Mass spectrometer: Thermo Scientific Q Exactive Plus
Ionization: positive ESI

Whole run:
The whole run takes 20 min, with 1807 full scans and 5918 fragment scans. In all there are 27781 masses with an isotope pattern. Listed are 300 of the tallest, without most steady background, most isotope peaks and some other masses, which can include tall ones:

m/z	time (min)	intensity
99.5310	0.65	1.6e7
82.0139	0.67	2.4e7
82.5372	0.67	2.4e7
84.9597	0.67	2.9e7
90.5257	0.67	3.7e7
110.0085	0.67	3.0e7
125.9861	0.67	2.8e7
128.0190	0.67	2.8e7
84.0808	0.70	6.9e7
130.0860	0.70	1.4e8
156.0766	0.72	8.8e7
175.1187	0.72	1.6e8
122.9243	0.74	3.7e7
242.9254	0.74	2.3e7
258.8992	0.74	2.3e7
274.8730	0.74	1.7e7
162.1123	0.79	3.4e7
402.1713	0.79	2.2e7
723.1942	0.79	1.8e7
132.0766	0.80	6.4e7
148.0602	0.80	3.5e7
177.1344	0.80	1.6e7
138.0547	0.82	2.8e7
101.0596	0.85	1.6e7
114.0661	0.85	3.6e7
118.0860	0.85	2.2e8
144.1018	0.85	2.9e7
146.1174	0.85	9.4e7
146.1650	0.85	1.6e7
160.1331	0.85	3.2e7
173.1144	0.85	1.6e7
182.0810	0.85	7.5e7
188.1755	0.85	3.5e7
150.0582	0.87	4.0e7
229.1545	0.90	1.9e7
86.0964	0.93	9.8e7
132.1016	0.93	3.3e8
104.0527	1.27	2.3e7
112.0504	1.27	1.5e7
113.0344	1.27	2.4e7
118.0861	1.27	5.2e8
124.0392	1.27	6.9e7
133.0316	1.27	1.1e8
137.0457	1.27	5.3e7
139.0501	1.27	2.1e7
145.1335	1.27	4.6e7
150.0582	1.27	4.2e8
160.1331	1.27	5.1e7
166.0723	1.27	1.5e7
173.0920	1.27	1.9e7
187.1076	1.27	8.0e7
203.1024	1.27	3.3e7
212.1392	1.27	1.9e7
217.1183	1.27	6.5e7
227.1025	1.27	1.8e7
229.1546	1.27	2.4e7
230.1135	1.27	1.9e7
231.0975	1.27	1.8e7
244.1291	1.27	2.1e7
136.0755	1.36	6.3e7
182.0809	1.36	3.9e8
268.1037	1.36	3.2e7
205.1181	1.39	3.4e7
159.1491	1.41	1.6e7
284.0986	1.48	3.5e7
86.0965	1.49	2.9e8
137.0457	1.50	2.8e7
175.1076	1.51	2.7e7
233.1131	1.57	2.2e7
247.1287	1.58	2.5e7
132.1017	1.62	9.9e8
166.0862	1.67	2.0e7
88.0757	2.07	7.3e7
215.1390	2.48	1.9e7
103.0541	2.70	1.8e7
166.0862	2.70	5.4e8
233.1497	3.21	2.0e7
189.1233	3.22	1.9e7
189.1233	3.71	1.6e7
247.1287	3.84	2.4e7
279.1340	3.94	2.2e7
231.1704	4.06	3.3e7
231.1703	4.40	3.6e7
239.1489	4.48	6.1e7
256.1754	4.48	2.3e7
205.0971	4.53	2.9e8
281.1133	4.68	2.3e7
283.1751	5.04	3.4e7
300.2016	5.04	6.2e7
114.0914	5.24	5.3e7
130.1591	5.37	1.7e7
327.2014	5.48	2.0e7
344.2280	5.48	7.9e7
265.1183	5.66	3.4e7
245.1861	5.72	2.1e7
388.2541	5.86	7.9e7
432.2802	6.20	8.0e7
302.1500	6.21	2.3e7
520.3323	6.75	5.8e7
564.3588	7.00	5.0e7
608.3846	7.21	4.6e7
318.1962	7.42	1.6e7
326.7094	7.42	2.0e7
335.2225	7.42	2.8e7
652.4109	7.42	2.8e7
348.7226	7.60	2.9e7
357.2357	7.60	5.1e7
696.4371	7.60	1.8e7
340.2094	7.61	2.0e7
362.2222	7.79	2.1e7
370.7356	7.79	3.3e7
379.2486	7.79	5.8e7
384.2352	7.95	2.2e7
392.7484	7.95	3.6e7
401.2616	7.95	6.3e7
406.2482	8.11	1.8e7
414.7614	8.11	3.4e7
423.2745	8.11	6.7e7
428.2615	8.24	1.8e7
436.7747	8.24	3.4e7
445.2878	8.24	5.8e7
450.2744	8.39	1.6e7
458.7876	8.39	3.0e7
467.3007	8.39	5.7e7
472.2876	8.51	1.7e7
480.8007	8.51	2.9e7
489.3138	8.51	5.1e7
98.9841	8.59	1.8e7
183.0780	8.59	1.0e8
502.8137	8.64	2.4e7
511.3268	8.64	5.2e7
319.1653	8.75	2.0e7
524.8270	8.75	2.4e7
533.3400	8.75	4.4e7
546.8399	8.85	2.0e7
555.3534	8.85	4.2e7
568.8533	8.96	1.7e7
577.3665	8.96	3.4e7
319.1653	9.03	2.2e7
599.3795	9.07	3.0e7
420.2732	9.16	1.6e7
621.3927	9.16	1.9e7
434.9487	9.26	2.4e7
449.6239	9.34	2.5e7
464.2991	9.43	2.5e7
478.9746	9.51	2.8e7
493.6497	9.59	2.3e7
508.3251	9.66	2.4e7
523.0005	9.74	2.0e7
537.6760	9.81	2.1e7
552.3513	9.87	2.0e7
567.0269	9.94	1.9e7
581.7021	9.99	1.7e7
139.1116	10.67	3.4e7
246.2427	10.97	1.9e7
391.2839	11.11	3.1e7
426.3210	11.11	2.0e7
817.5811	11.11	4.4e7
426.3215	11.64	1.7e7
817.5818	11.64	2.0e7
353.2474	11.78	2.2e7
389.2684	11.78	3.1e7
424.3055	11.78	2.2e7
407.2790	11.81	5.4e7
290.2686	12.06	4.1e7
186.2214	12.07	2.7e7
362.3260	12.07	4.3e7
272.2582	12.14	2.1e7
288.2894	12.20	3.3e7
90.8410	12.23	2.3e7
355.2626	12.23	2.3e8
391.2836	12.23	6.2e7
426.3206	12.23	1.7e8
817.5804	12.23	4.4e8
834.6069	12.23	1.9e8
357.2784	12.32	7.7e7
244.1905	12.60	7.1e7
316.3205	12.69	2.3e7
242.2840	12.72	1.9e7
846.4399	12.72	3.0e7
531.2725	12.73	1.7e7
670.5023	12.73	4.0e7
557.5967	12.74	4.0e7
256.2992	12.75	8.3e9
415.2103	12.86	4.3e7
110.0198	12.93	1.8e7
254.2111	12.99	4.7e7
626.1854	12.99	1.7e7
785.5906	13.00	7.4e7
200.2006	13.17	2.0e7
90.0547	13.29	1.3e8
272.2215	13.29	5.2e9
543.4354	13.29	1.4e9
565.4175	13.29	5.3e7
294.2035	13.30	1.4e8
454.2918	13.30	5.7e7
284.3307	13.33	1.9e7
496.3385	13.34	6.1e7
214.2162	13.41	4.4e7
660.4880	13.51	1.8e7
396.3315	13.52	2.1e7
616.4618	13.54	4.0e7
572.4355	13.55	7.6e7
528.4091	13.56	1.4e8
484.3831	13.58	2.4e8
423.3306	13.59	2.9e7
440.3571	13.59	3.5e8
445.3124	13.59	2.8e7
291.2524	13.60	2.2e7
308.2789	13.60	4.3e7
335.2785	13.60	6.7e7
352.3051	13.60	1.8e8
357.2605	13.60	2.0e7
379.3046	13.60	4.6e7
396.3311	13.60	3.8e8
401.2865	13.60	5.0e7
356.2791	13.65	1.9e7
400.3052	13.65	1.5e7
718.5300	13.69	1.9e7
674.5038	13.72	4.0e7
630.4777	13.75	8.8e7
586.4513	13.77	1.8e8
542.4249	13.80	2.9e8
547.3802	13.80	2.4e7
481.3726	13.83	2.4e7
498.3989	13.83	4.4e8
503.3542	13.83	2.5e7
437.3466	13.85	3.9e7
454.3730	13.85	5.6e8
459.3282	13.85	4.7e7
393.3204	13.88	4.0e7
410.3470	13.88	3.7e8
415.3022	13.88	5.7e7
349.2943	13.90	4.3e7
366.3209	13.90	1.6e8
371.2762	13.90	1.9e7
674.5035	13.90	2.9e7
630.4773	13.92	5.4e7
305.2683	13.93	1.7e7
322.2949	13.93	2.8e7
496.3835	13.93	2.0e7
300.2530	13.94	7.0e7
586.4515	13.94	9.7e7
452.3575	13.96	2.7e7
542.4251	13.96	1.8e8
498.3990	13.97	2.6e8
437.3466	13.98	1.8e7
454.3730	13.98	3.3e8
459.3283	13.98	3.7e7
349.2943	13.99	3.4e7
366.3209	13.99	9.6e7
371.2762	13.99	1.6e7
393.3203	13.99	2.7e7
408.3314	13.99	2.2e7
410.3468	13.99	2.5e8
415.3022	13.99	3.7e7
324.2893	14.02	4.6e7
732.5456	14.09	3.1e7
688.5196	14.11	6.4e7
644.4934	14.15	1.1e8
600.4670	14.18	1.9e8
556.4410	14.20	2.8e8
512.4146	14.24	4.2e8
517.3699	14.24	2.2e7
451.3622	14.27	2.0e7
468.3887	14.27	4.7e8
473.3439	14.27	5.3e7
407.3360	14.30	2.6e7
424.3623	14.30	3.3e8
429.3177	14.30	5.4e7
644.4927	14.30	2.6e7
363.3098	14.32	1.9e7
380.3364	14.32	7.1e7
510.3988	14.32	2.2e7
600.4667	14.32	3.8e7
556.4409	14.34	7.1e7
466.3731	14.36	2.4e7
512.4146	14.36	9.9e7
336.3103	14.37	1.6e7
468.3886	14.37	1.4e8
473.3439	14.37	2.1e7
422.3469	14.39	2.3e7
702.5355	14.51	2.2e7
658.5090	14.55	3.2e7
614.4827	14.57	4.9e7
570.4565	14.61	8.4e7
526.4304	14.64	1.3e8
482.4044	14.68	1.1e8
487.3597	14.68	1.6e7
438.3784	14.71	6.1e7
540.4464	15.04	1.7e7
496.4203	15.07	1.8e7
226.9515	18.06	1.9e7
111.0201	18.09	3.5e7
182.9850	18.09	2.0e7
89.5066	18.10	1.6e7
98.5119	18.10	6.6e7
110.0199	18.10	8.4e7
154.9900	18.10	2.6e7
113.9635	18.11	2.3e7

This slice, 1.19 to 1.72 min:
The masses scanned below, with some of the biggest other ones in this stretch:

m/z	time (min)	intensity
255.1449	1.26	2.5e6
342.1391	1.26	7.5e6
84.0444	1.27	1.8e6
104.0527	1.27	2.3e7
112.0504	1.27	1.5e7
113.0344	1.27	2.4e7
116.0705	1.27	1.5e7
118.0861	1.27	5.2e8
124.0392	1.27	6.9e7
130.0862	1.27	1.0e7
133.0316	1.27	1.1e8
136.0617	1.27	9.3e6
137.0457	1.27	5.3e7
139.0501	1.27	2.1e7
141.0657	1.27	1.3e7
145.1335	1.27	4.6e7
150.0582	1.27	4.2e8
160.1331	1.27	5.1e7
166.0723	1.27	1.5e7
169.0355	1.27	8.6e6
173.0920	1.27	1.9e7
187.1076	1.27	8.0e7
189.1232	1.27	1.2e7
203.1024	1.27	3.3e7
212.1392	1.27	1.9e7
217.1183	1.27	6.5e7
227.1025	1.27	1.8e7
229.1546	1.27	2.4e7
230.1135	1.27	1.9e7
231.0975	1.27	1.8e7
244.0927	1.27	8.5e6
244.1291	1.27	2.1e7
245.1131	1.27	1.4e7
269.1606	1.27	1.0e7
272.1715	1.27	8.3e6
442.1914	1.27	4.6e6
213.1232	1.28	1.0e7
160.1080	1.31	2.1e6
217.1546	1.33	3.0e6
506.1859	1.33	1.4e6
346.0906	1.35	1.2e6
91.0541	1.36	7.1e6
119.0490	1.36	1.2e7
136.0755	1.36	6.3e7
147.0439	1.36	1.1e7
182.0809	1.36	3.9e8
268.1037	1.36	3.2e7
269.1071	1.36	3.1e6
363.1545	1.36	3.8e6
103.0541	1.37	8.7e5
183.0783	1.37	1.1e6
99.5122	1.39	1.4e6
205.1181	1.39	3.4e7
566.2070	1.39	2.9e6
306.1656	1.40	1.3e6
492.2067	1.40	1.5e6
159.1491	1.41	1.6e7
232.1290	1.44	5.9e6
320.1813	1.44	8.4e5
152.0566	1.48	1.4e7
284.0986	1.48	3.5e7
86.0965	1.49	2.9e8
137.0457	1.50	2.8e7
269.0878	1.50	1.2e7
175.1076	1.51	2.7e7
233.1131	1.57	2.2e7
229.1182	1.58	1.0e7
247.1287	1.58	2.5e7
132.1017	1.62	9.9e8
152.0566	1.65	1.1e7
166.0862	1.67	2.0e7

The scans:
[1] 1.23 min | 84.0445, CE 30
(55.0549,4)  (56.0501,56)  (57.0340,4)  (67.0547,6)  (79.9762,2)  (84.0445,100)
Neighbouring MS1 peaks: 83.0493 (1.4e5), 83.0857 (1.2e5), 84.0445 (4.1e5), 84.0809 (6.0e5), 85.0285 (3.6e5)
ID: Ion C4H6NO+, likely [M+H]+ of C4H5NO; structure open. A better scan would help confirm this. Confidence 0.75. The spectrum may be mixed.
Fragment ions: m/z 56.0501 C3H6N+; m/z 57.0340 C3H5O+; m/z 84.0445 C4H6NO+ (precursor)

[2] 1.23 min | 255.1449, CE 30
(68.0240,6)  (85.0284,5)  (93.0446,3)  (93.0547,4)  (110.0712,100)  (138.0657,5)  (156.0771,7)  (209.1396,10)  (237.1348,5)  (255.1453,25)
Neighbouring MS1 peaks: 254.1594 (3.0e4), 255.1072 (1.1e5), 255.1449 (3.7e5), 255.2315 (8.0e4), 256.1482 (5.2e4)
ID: C11H18N4O3, [M+H]+: histidyl-dl-valine or an isomer (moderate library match). CC(C)C(NC(=O)C(N)Cc1c[nH]cn1)C(=O)O.
Fragment ions: m/z 85.0284 C4H5O2+; m/z 93.0446 C5H5N2+; m/z 110.0712 C5H8N3+; m/z 138.0657 C6H8N3O+; m/z 156.0771 C6H10N3O2+; m/z 209.1396 C10H17N4O+; m/z 237.1348 C11H17N4O2+; m/z 255.1453 C11H19N4O3+ (precursor)

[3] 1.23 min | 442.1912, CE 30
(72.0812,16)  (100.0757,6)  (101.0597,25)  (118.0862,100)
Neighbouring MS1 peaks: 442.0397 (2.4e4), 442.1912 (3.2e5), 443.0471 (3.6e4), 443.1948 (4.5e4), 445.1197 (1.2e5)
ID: Ion formula probably C17H32NO12+. Another ion of the same compound would help confirm this. Confidence 0.56.
Fragment ions: m/z 72.0812 C4H10N+; m/z 100.0757 C5H10NO+; m/z 101.0597 C5H9O2+; m/z 118.0862 C5H12NO2+

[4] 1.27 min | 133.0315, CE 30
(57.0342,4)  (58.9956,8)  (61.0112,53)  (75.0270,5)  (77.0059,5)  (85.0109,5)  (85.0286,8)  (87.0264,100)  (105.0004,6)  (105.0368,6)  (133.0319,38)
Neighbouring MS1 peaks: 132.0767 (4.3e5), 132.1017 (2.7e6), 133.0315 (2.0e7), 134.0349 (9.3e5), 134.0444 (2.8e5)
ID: Composition C5H9O2S+; not identified further. Confidence 1.00.
Fragment ions: m/z 57.0342 C3H5O+; m/z 58.9956 C2H3S+; m/z 61.0112 C2H5S+; m/z 75.0270 C3H7S+; m/z 77.0059 C2H5OS+; m/z 85.0109 C4H5S+; m/z 85.0286 C4H5O2+; m/z 87.0264 C4H7S+; m/z 105.0004 C3H5O2S+; m/z 105.0368 C4H9OS+; m/z 133.0319 C5H9O2S+ (precursor)

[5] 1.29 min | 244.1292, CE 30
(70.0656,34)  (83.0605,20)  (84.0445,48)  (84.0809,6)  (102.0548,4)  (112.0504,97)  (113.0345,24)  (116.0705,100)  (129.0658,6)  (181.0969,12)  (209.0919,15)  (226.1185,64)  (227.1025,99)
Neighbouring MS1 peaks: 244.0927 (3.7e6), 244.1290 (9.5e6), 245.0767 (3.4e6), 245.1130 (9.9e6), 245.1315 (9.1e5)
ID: Tentatively glutaminylproline, NC(=O)CCC(N)C(=O)N1CCCC1C(=O)O or a related isomer (C10H17N3O4, [M+H]+). Confidence 0.59.
Fragment ions: m/z 70.0656 C4H8N+; m/z 83.0605 C4H7N2+; m/z 84.0445 C4H6NO+; m/z 84.0809 C5H10N+; m/z 112.0504 C4H6N3O+; m/z 113.0345 C4H5N2O2+; m/z 116.0705 C5H10NO2+; m/z 129.0658 C5H9N2O2+; m/z 181.0969 C9H13N2O2+; m/z 209.0919 C10H13N2O3+; m/z 226.1185 C10H16N3O3+; m/z 227.1025 C10H15N2O4+

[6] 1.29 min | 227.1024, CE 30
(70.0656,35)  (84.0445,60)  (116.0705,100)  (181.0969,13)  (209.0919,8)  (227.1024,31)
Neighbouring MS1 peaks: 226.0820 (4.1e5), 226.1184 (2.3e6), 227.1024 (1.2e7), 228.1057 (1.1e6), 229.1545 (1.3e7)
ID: Comes out with scan 5, and the two masses fit one molecule, C10H17N3O4, as [M+H]+ there and [M+H-NH3]+ here. Without that clue: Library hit: PyroGlu-Pro; C10H14N2O4; [M+H]+; O=C1CCC(C(=O)N2CCCC2C(=O)O)N1.
Fragment ions: m/z 70.0656 C4H8N+ pyrrolinium (proline/pyrrolidine immonium); m/z 84.0445 C4H6NO+ (piece *C1CCC(=O)N1); m/z 116.0705 C5H10NO2+; m/z 181.0969 C9H13N2O2+; m/z 209.0919 C10H13N2O3+; m/z 227.1024 C10H15N2O4+ (precursor)

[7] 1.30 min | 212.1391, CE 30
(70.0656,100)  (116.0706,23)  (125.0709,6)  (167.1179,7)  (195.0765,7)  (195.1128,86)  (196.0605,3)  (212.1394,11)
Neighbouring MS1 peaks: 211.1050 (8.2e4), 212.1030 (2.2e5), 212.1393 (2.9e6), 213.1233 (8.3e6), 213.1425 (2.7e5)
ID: Composition C10H18N3O2+; not identified further. Confidence 0.98.
Structure candidates, most likely first: O=C1C2CCCN2C(=O)C2CCCN12 as [M+NH4]+ (0.20); NCCCC1NC(=O)C2CCCN2C1=O as [M+H]+ (0.16); C=CCC1NC(=O)C2CCCN2C1=O as [M+NH4]+ (0.04); none of these (0.60)
Fragment ions: m/z 70.0656 C4H8N+; m/z 116.0706 C5H10NO2+; m/z 125.0709 C6H9N2O+; m/z 167.1179 C9H15N2O+; m/z 195.1128 C10H15N2O2+; m/z 212.1394 C10H18N3O2+ (precursor)

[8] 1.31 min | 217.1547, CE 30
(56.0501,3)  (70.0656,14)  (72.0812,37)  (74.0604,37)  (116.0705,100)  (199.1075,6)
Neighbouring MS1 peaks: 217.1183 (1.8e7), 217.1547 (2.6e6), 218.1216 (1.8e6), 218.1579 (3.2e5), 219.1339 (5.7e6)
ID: Ion C10H21N2O3+, likely [M+H]+ of C10H20N2O3; structure open. Confidence 0.92.
Structure candidates for C10H20N2O3 [M+H]+, most likely first: Valylvaline, CC(C)C(N)C(=O)NC(C(=O)O)C(C)C (0.16); none of these (0.84)
Fragment ions: m/z 70.0656 C4H8N+; m/z 72.0812 C4H10N+; m/z 74.0604 C3H8NO+; m/z 116.0705 C5H10NO2+

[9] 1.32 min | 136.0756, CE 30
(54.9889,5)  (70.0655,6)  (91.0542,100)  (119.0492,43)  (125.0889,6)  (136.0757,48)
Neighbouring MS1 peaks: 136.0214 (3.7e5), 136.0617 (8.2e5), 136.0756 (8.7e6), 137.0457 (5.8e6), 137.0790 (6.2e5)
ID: Composition C8H10NO+; not identified further. Possibly formed in the source. Confidence 1.00.
Fragment ions: m/z 70.0655 C4H8N+; m/z 91.0542 C7H7+; m/z 119.0492 C8H7O+; m/z 136.0757 C8H10NO+ (precursor)

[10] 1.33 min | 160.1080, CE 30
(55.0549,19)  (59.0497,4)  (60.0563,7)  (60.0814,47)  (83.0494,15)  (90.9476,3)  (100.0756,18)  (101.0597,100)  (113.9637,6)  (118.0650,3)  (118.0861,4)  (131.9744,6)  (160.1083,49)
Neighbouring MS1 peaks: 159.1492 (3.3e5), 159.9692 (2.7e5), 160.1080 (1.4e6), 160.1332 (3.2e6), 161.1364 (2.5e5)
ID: Ion C6H14N3O2+, likely [M+H]+ of C6H13N3O2; structure open. Confidence 0.98.
Structure candidates for C6H13N3O2 [M+H]+, most likely first: delta-guanidinovaleric acid, N=C(N)NCCCCC(=O)O (0.38); none of these (0.62)
Fragment ions: m/z 55.0549 C4H7+; m/z 60.0814 C3H10N+; m/z 83.0494 C5H7O+; m/z 100.0756 C5H10NO+; m/z 101.0597 C5H9O2+; m/z 118.0861 C5H12NO2+; m/z 160.1083 C6H14N3O2+ (precursor)

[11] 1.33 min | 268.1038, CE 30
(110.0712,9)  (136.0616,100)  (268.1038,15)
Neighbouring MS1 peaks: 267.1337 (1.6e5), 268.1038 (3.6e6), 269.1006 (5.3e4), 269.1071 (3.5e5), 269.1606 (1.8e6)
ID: Composition C10H14N5O4+; not identified further. Confidence 0.99.
Structure candidates for C10H13N5O4 [M+H]+, most likely first: 2-(hydroxymethyl)-5-(2-imino-1H-purin-9-yl)oxolane-3,4-diol, N=c1nc2c(c[nH]1)ncn2C1OC(CO)C(O)C1O (0.12); Adenosine, Nc1ncnc2c1ncn2C1OC(CO)C(O)C1O (0.05); 2-(6-aminopurin-9-yl)-5-methoxyoxolane-3,4-diol, COC1OC(n2cnc3c(N)ncnc32)C(O)C1O (0.05); none of these (0.78)
Fragment ions: m/z 110.0712 C5H8N3+; m/z 136.0616 C5H6N5+; m/z 268.1038 C10H14N5O4+ (precursor)

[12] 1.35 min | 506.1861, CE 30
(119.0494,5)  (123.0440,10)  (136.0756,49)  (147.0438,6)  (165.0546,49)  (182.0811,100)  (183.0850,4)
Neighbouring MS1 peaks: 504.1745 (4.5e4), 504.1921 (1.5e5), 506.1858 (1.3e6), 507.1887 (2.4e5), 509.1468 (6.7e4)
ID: Composition C21H32NO13+; not identified further. Confidence 0.99.
Fragment ions: m/z 119.0494 C8H7O+; m/z 123.0440 C7H7O2+; m/z 136.0756 C8H10NO+; m/z 147.0438 C9H7O2+; m/z 165.0546 C9H9O3+; m/z 182.0811 C9H12NO3+

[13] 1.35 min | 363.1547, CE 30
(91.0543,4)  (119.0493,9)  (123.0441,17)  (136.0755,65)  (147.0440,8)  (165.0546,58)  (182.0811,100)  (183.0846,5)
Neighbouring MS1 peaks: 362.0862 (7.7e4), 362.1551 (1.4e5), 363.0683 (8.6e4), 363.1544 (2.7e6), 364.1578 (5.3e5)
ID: Composition C18H23N2O6+; not identified further. Confidence 1.00.
Fragment ions: m/z 91.0543 C7H7+; m/z 119.0493 C8H7O+; m/z 123.0441 C7H7O2+; m/z 136.0755 C8H10NO+; m/z 147.0440 C9H7O2+; m/z 165.0546 C9H9O3+; m/z 182.0811 C9H12NO3+

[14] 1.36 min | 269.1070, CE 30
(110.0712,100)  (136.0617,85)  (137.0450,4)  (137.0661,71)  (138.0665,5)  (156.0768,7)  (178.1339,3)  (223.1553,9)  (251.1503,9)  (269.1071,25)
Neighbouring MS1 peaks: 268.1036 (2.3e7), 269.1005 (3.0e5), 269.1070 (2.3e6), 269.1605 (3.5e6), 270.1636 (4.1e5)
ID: Composition C10H14N5O4+; not identified further. What was isolated is the M+1 isotope of that ion. Confidence 0.97. The spectrum may be mixed.

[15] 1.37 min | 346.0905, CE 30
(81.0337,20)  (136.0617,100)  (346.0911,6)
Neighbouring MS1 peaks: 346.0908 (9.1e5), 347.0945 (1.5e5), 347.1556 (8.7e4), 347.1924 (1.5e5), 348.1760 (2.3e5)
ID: Tentatively COP(=O)(O)OCC1OC(n2cnc3c(N)ncnc32)CC1O or a related isomer (C11H16N5O6P, [M+H]+). Confidence 0.51.
Structure candidates for C11H16N5O6P [M+H]+, most likely first: COP(=O)(O)OCC1OC(n2cnc3c(N)ncnc32)CC1O (0.14); COC1CC(n2cnc3c(N)ncnc32)OC1COP(=O)(O)O (0.13); none of these (0.73)
Fragment ions: m/z 81.0337 C5H5O+; m/z 136.0617 C5H6N5+; m/z 346.0911 C11H17N5O6P+ (precursor)

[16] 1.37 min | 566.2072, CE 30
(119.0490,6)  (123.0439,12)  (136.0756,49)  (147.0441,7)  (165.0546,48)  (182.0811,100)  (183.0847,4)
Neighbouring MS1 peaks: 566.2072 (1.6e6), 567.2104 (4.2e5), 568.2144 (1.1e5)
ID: By mass alone: 136.0756 C8H10NO+, 123.0439 C7H7O2+. No confident formula. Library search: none.

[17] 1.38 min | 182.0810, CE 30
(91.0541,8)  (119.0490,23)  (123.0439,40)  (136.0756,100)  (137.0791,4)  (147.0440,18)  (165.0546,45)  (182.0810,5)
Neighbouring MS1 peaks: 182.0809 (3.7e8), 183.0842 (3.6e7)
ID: Putatively Tyrosine (C9H11NO3, [M+H]+): NC(Cc1ccc(O)cc1)C(=O)O No standard was run, so an isomer is possible.
Fragment ions: m/z 91.0541 C7H7+; m/z 119.0490 C8H7O+; m/z 123.0439 C7H7O2+; m/z 136.0756 C8H10NO+; m/z 147.0440 C9H7O2+; m/z 165.0546 C9H9O3+; m/z 182.0810 C9H12NO3+ (precursor)

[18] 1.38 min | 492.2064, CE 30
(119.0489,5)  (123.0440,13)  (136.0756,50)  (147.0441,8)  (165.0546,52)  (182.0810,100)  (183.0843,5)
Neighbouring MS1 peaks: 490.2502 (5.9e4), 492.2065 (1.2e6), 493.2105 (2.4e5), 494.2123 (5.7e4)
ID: By mass alone: 136.0756 C8H10NO+, 123.0440 C7H7O2+. No confident formula. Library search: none.

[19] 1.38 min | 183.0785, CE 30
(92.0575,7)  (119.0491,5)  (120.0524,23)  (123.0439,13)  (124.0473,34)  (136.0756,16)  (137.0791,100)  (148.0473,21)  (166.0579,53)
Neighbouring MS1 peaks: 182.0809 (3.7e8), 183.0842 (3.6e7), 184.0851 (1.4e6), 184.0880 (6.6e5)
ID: No confident formula. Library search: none. The spectrum may be mixed.

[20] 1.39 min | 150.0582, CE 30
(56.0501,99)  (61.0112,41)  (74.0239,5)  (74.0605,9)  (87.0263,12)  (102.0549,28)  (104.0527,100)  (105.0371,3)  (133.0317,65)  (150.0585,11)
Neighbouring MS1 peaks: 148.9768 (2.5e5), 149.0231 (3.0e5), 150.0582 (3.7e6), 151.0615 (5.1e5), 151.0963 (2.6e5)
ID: [M+H]+ of Methionine (C5H11NO2S); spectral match. CSCCC(N)C(=O)O.
Fragment ions: m/z 56.0501 C3H6N+; m/z 61.0112 C2H5S+; m/z 74.0239 C2H4NO2+; m/z 74.0605 C3H8NO+; m/z 87.0263 C4H7S+; m/z 102.0549 C4H8NO2+; m/z 104.0527 C4H10NS+; m/z 105.0371 C4H9OS+; m/z 133.0317 C5H9O2S+; m/z 150.0585 C5H12NO2S+ (precursor)

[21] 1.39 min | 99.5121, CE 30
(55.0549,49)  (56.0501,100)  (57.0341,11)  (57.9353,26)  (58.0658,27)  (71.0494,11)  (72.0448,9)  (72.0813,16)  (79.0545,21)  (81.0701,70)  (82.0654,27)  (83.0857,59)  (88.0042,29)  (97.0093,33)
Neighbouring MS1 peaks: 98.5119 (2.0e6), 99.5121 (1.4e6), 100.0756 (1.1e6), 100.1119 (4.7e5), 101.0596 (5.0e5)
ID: No confident formula. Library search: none. The spectrum may be mixed.

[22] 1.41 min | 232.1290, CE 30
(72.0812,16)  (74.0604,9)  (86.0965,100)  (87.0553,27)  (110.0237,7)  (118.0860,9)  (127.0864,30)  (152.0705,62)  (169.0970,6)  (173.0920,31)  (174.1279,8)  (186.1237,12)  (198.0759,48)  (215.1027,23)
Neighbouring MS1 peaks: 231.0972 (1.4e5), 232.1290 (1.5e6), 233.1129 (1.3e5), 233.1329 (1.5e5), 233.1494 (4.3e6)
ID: Ion C9H18N3O4+, likely [M+H]+ of C9H17N3O4; structure open. Confidence 0.99.
Structure candidates for C9H17N3O4 [M+H]+, most likely first: Asn-Val, CC(C)C(NC(=O)C(N)CC(N)=O)C(=O)O (0.32); none of these (0.68)
Fragment ions: m/z 72.0812 C4H10N+; m/z 74.0604 C3H8NO+; m/z 86.0965 C5H12N+; m/z 87.0553 C3H7N2O+; m/z 110.0237 C5H4NO2+; m/z 118.0860 C5H12NO2+; m/z 127.0864 C6H11N2O+; m/z 152.0705 C8H10NO2+; m/z 169.0970 C8H13N2O2+; m/z 173.0920 C7H13N2O3+; m/z 186.1237 C8H16N3O2+; m/z 215.1027 C9H15N2O4+

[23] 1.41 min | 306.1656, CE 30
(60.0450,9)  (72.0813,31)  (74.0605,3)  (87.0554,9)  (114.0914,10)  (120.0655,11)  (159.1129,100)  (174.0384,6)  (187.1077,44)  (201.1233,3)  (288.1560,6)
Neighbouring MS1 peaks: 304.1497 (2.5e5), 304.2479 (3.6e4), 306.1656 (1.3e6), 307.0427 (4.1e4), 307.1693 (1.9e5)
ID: Ion C12H24N3O6+, likely [M+H]+ of C12H23N3O6; structure open. Confidence 1.00.
Structure candidates for C12H23N3O6 [M+H]+, most likely first: Ser-Val-Thr, CC(C)C(NC(=O)C(N)CO)C(=O)NC(C(=O)O)C(C)O (0.25); none of these (0.75)
Fragment ions: m/z 60.0450 C2H6NO+; m/z 72.0813 C4H10N+; m/z 87.0554 C3H7N2O+; m/z 114.0914 C6H12NO+; m/z 120.0655 C4H10NO3+; m/z 159.1129 C7H15N2O2+; m/z 187.1077 C8H15N2O3+; m/z 288.1560 C12H22N3O5+

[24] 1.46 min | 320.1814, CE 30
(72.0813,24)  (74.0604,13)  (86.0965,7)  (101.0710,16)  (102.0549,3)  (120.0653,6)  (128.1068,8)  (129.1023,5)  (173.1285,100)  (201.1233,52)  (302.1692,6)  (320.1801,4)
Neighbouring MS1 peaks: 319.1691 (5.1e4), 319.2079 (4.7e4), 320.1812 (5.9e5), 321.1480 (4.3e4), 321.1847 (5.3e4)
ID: Ion C13H26N3O6+, likely [M+H]+ of C13H25N3O6; structure open. Confidence 0.99.
Structure candidates for C13H25N3O6 [M+H]+, most likely first: Thr-Val-Thr, CC(C)C(NC(=O)C(N)C(C)O)C(=O)NC(C(=O)O)C(C)O (0.46); none of these (0.54)
Fragment ions: m/z 72.0813 C4H10N+; m/z 74.0604 C3H8NO+; m/z 86.0965 C5H12N+; m/z 101.0710 C4H9N2O+; m/z 120.0653 C4H10NO3+; m/z 128.1068 C7H14NO+; m/z 129.1023 C6H13N2O+; m/z 173.1285 C8H17N2O2+; m/z 201.1233 C9H17N2O3+; m/z 320.1801 C13H26N3O6+ (precursor)

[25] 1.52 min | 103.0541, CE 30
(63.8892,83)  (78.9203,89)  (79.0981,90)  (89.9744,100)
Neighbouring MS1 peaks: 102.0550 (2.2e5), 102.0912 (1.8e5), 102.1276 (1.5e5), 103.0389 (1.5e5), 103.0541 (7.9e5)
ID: Ion formula probably C8H7+. Possibly formed in the source. Some main peaks are unassigned, so the spectrum may be mixed.

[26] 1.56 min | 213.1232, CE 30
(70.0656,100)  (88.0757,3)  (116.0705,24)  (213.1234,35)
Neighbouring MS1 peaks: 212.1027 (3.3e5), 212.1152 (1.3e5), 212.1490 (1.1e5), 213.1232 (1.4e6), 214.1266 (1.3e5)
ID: Tentatively Pro-Pro, O=C(O)C1CCCN1C(=O)C1CCCN1 or a related isomer (C10H16N2O3, [M+H]+). Confidence 0.61.
Fragment ions: m/z 70.0656 C4H8N+; m/z 116.0705 C5H10NO2+; m/z 213.1234 C10H17N2O3+ (precursor)

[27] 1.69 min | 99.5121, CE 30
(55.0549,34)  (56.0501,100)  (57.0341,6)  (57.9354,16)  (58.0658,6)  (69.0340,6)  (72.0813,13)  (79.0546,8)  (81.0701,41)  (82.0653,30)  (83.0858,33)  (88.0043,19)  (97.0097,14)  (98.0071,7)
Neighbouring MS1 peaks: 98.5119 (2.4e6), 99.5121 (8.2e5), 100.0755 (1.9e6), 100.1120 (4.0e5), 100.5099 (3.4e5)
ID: No confident formula. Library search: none. The spectrum may be mixed.

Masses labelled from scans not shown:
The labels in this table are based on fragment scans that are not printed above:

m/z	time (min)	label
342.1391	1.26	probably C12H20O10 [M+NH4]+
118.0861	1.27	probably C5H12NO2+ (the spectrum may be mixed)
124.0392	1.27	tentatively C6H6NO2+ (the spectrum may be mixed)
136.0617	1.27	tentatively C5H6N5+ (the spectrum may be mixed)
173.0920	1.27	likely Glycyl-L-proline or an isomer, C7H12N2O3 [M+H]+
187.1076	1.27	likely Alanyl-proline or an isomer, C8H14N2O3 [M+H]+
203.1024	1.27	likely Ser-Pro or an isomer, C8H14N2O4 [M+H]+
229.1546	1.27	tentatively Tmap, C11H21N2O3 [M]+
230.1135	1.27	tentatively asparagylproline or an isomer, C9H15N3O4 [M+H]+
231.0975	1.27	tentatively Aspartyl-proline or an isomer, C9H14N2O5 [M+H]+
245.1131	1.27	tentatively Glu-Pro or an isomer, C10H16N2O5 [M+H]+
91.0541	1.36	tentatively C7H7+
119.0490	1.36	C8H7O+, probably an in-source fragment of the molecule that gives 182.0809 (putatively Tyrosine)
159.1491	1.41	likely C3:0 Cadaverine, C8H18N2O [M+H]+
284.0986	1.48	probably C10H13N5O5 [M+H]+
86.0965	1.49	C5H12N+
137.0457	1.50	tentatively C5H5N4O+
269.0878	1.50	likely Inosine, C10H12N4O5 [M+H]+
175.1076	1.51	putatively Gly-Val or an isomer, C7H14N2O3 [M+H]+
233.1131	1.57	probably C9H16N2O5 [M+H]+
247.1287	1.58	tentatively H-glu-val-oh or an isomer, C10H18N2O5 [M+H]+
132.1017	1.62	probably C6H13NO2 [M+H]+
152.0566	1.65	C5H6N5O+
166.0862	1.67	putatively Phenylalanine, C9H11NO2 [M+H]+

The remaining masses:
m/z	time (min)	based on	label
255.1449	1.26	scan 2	tentatively histidyl-dl-valine or an isomer, C11H18N4O3 [M+H]+
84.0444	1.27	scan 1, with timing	C4H6NO+, probably an in-source fragment of the molecule that gives 227.1025 (putatively PyroGlu-Pro)
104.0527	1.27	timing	probably an in-source fragment of the molecule that gives 150.0582 (putatively Methionine)
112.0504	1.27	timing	probably an in-source fragment of the molecule that gives 244.1291 (tentatively glutaminylproline or an isomer)
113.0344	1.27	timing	probably an in-source fragment of the molecule that gives 244.1291 (tentatively glutaminylproline or an isomer)
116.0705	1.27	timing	probably an in-source fragment of the molecule that gives 227.1025 (putatively PyroGlu-Pro)
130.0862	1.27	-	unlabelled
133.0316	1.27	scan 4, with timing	probably [M+H-NH3]+ of the molecule that gives 150.0582 (putatively Methionine)
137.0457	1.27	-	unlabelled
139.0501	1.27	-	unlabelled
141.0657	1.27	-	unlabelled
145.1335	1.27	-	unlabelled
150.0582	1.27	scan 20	putatively Methionine, C5H11NO2S [M+H]+
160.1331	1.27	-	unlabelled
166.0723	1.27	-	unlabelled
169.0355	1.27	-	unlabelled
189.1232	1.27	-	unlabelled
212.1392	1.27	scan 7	C10H18N3O2+
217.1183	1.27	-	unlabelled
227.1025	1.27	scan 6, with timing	putatively PyroGlu-Pro, C10H14N2O4 [M+H]+, though it may just be [M+H-NH3]+ of the molecule that gives 244.1291 (tentatively glutaminylproline or an isomer)
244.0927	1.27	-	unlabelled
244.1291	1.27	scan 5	tentatively glutaminylproline or an isomer, C10H17N3O4 [M+H]+
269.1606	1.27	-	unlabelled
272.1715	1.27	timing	probably [M+NH4]+ of the molecule that gives 255.1449 (tentatively histidyl-dl-valine or an isomer)
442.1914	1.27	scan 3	tentatively C17H32NO12+
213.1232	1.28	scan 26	tentatively Pro-Pro or an isomer, C10H16N2O3 [M+H]+
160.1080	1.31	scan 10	probably C6H13N3O2 [M+H]+
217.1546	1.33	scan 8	probably C10H20N2O3 [M+H]+
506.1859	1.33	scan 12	C21H32NO13+
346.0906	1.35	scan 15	tentatively COP(=O)(O)OCC1OC(n2cnc3c(N)ncnc32)CC1O or an isomer, C11H16N5O6P [M+H]+
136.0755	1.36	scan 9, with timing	C8H10NO+, probably an in-source fragment of the molecule that gives 182.0809 (putatively Tyrosine)
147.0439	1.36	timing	probably an in-source fragment of the molecule that gives 182.0809 (putatively Tyrosine)
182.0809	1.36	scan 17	putatively Tyrosine, C9H11NO3 [M+H]+
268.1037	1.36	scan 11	C10H14N5O4+
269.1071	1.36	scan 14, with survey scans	probably an isotope peak of 268.1037
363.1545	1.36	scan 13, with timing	probably [2M+H]+ of the molecule that gives 182.0809 (putatively Tyrosine)
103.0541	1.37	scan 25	tentatively C8H7+ (the spectrum may be mixed)
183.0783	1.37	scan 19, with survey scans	probably an isotope peak of 182.0809
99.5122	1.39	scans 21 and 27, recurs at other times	unlabelled (perhaps background, or a peak's tail)
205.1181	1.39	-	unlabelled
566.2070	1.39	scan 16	unlabelled
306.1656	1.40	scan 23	probably C12H23N3O6 [M+H]+
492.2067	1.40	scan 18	unlabelled
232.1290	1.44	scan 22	probably C9H17N3O4 [M+H]+
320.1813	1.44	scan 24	probably C13H25N3O6 [M+H]+
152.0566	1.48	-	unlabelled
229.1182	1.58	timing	probably [M+H-H2O]+ of the molecule that gives 247.1287 (tentatively H-glu-val-oh or an isomer)

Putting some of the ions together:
- At 1.26 min, 2 masses probably come from one molecule, tentatively histidyl-dl-valine or an isomer (C11H18N4O3): 255.1449 [M+H]+ and 272.1715 [M+NH4]+.
- At 1.27 min, 3 masses probably come from one molecule, putatively Methionine (C5H11NO2S): 150.0582 [M+H]+, 133.0316 [M+H-NH3]+ and 104.0527 fragment.
- At 1.27 min, 3 masses probably come from one molecule, putatively PyroGlu-Pro (C10H14N2O4): 227.1025 [M+H]+, 84.0444 fragment and 116.0705 fragment.
- At 1.27 min, 3 masses probably come from one molecule, tentatively glutaminylproline or an isomer (C10H17N3O4): 244.1291 [M+H]+, 112.0504 fragment and 113.0344 fragment.
- At 1.36 min, 5 masses probably come from one molecule, putatively Tyrosine (C9H11NO3): 182.0809 [M+H]+, 363.1545 [2M+H]+, 119.0490 fragment, 136.0755 fragment and 147.0439 fragment.
- At 1.58 min, 2 masses probably come from one molecule, tentatively H-glu-val-oh or an isomer (C10H18N2O5): 247.1287 [M+H]+ and 229.1182 [M+H-H2O]+.